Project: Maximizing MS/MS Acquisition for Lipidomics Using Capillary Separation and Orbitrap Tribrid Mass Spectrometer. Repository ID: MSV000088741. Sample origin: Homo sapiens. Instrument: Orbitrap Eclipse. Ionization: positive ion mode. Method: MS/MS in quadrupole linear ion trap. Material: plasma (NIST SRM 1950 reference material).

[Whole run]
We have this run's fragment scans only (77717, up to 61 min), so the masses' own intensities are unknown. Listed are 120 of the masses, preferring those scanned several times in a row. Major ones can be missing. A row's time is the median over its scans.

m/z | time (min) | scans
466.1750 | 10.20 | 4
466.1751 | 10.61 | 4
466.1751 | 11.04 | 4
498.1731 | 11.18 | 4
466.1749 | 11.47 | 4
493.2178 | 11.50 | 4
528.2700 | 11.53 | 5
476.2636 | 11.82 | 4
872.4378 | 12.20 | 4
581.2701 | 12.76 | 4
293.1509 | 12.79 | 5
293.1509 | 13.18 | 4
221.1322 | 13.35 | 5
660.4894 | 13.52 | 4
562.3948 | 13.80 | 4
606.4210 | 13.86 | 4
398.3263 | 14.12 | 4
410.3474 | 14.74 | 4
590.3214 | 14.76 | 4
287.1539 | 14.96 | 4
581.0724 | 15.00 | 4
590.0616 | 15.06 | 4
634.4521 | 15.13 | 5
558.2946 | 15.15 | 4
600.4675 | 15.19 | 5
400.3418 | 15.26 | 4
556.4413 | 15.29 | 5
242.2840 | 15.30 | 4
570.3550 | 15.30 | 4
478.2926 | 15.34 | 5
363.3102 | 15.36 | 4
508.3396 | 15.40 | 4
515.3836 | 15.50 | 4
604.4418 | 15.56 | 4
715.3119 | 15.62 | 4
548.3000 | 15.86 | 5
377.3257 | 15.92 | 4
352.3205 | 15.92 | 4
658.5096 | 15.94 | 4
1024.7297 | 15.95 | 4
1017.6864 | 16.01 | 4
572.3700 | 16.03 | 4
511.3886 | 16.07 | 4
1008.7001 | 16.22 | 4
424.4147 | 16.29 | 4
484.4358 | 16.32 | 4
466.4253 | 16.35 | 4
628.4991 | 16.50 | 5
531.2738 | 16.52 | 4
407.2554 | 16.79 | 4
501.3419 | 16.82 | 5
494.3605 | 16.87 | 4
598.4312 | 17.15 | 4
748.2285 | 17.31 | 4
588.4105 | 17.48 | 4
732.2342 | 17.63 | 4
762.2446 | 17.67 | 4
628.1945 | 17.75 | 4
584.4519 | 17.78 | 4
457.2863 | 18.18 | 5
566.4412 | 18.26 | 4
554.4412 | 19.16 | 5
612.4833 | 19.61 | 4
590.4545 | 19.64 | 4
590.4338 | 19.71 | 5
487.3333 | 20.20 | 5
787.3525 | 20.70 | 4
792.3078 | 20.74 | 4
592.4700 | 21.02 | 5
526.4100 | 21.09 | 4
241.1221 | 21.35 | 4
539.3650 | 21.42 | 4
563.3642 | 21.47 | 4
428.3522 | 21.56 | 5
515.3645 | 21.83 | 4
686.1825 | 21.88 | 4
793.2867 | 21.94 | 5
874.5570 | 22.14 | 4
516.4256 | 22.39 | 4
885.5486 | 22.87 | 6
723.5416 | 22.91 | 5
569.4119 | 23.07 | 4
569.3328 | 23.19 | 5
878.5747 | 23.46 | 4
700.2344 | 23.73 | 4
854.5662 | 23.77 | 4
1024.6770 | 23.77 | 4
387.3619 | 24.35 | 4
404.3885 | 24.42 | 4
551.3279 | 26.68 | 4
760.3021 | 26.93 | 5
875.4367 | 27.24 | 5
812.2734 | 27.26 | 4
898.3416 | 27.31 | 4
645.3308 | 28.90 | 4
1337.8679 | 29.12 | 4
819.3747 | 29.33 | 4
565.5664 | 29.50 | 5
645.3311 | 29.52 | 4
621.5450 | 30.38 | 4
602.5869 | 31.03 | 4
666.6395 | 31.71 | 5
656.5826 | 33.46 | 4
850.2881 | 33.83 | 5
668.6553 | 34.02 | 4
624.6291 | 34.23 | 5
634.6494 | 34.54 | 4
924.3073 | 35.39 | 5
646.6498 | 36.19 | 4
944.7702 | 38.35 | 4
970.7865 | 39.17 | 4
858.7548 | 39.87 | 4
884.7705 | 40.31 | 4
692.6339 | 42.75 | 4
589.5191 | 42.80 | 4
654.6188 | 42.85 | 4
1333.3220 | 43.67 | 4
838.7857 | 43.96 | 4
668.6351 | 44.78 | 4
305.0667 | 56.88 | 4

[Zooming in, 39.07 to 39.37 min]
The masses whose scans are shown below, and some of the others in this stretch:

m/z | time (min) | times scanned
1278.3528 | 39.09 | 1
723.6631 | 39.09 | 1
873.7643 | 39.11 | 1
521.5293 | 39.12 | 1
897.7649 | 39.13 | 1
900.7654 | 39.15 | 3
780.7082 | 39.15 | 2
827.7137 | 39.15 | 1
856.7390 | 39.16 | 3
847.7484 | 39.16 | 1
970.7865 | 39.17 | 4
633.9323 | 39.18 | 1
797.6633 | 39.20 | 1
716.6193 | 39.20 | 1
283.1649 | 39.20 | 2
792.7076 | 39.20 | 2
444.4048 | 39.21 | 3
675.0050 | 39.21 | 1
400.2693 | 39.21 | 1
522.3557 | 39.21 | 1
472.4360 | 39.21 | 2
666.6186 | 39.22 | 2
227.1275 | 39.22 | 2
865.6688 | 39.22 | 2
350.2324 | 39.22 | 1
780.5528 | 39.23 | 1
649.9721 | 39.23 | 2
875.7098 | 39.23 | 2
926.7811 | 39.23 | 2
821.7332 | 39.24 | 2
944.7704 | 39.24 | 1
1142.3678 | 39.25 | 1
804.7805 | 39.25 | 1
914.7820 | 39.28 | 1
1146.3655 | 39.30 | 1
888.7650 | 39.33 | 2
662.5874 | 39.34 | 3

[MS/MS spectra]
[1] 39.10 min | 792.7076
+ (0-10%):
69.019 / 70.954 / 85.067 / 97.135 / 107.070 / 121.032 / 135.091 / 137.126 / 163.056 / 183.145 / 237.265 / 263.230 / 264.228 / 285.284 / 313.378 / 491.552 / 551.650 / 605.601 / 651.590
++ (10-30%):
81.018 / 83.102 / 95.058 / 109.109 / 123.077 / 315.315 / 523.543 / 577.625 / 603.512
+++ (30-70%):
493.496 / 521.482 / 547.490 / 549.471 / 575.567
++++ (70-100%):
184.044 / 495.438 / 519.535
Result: Tentative composition C49H94NO6+. Likely class: Glycerolipids.
Annotated peaks:
  651.590 C41H79O5+
  577.625 C40H81O+
  547.490 C32H67O6+
  523.543 C35H71O2+
  495.438 C31H59O4+
  493.496 C33H65O2+
  491.552 C35H71+
  107.070 C4H11O3+

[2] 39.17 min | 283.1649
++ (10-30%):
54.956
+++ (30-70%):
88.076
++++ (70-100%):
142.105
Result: Tentative composition C14H23N2O4+. A better scan would help confirm this. Much of the strong signal is not assigned to this ion.

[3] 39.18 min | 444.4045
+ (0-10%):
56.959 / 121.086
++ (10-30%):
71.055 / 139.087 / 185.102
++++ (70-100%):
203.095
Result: Tentative composition C26H54NO4+. A better scan would help confirm this.

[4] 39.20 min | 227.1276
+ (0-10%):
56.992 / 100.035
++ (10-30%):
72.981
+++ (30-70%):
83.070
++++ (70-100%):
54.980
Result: Ion formula C12H19O4+; adduct and structure open. A better scan would help confirm this. Much of the strong signal is not assigned to this ion.

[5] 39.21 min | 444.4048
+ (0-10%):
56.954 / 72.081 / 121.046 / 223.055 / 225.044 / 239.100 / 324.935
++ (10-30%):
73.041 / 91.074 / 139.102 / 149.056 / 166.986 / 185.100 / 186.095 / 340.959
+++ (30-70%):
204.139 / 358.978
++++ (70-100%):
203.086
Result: Tentative composition C26H54NO4+. Much of the strong signal is not assigned to this ion.

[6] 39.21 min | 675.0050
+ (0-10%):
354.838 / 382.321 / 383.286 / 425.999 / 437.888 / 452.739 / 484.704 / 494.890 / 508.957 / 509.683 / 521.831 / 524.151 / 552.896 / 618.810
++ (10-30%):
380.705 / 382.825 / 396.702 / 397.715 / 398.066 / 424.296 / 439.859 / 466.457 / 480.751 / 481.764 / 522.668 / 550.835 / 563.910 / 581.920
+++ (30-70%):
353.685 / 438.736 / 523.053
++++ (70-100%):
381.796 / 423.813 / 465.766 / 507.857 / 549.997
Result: Reads as inorganic or metal-containing ion.

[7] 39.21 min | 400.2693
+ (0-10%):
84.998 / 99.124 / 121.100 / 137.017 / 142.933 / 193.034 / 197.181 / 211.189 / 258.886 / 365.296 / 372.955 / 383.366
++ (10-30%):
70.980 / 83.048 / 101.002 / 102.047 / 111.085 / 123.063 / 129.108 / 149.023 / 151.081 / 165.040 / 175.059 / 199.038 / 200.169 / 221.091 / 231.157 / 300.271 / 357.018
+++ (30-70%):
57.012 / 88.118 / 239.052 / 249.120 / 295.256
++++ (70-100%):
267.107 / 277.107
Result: Tentative composition C21H38NO6+. A better scan would help confirm this. Much of the strong signal is not assigned to this ion.

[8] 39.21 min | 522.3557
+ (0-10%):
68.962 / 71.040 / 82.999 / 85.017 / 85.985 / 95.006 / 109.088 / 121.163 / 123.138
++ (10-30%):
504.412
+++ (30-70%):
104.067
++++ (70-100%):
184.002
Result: Tentative composition C26H53NO7P+.

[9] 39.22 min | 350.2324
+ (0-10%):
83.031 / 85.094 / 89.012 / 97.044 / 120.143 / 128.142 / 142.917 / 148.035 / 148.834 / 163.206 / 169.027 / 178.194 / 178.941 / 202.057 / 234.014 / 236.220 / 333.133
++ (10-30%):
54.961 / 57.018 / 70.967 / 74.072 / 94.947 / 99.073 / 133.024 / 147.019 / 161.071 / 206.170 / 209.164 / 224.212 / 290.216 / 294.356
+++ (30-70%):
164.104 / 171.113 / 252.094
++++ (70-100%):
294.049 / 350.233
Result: Tentative composition C20H32NO4+. Much of the strong signal is not assigned to this ion.

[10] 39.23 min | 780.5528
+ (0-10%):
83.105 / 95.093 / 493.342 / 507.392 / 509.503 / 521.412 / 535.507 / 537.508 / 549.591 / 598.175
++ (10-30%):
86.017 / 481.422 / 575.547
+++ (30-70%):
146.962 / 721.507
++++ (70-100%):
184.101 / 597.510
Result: Probably PC 34:2, C42H80NO8P, as [M+Na]+. This ion alone may not settle the call.
Annotated peaks:
  535.507 C35H67O3+
  521.412 C32H58O3P+
  507.392 C29H57NaO3P+

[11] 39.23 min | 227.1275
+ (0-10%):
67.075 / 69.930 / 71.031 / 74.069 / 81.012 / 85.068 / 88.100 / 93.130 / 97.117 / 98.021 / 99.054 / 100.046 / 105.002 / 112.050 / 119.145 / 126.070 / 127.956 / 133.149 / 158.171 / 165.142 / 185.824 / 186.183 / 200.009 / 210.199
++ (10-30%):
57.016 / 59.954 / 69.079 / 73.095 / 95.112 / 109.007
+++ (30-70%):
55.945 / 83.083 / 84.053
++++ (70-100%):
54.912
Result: Ion formula C12H19O4+; adduct and structure open. A better scan would help confirm this. Much of the strong signal is not assigned to this ion.

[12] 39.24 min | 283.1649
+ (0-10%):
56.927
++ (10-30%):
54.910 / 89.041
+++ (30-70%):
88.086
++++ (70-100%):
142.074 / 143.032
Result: Tentative composition C14H23N2O4+. A better scan would help confirm this. Much of the strong signal is not assigned to this ion.

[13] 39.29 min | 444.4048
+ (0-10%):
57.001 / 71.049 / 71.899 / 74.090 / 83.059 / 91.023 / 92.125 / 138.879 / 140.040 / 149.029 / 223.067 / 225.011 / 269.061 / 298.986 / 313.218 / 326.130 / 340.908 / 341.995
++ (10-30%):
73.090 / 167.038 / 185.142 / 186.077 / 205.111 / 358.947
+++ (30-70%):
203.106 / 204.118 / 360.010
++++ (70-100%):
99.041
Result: Tentative composition C26H54NO4+. Much of the strong signal is not assigned to this ion.

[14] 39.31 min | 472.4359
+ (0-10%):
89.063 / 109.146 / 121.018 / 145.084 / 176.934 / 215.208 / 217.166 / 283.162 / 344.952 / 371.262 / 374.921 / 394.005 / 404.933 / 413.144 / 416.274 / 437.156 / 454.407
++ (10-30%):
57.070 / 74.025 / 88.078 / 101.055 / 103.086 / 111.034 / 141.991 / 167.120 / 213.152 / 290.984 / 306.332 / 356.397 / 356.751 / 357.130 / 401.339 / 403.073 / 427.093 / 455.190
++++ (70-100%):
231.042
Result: Tentative composition C28H58NO4+. A better scan would help confirm this.

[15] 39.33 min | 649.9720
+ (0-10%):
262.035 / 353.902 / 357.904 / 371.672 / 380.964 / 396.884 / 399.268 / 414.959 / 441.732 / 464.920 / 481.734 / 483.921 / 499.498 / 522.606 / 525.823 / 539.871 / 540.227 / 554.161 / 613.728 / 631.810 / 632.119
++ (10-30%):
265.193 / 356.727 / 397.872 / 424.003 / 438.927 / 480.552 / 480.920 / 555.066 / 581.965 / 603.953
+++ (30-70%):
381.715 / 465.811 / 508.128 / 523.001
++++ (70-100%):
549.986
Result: Reads as inorganic or metal-containing ion.

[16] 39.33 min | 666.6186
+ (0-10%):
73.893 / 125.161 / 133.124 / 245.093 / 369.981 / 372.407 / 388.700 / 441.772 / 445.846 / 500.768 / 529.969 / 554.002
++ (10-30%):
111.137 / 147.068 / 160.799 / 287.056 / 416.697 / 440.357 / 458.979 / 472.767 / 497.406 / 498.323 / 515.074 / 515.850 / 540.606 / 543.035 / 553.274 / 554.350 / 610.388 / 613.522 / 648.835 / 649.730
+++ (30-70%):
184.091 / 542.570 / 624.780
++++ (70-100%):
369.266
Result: Tentative composition C45H80NO2+. Much of the strong signal is not assigned to this ion.

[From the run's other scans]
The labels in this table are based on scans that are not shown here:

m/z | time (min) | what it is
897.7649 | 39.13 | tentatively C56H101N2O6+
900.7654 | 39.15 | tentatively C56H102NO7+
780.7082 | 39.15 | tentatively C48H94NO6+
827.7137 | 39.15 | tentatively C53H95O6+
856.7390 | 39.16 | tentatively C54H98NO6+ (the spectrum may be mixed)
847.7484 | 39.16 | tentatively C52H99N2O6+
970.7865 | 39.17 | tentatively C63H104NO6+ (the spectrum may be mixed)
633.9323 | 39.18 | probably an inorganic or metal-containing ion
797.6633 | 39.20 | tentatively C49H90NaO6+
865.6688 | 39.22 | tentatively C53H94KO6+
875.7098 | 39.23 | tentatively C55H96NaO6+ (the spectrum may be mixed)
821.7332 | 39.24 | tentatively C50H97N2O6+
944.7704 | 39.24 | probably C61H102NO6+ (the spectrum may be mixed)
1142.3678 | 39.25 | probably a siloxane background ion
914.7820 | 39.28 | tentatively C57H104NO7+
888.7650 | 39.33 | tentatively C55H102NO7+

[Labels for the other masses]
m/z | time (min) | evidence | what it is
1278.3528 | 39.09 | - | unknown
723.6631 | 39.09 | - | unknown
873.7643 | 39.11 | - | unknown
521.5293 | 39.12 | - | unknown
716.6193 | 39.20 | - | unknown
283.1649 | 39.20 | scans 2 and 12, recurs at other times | tentatively C14H23N2O4+ (the spectrum may be mixed) (perhaps background, or a peak's tail)
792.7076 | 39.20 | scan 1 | tentatively C49H94NO6+
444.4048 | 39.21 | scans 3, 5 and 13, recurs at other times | tentatively C26H54NO4+ (perhaps background, or a peak's tail)
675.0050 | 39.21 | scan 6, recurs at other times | probably an inorganic or metal-containing ion (perhaps background, or a peak's tail)
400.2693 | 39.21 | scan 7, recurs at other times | tentatively C21H38NO6+ (the spectrum may be mixed) (perhaps background, or a peak's tail)
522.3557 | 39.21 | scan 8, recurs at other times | tentatively C26H53NO7P+ (perhaps background, or a peak's tail)
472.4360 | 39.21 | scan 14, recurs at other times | tentatively C28H58NO4+ (perhaps background, or a peak's tail)
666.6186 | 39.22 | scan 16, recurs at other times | tentatively C45H80NO2+ (the spectrum may be mixed) (perhaps background, or a peak's tail)
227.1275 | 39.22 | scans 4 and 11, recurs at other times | probably C12H19O4+ (the spectrum may be mixed) (perhaps background, or a peak's tail)
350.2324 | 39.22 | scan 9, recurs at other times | tentatively C20H32NO4+ (the spectrum may be mixed) (perhaps background, or a peak's tail)
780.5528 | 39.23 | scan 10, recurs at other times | likely PC 34:2, C42H80NO8P [M+Na]+ (perhaps background, or a peak's tail)
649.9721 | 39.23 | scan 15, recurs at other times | probably an inorganic or metal-containing ion (perhaps background, or a peak's tail)
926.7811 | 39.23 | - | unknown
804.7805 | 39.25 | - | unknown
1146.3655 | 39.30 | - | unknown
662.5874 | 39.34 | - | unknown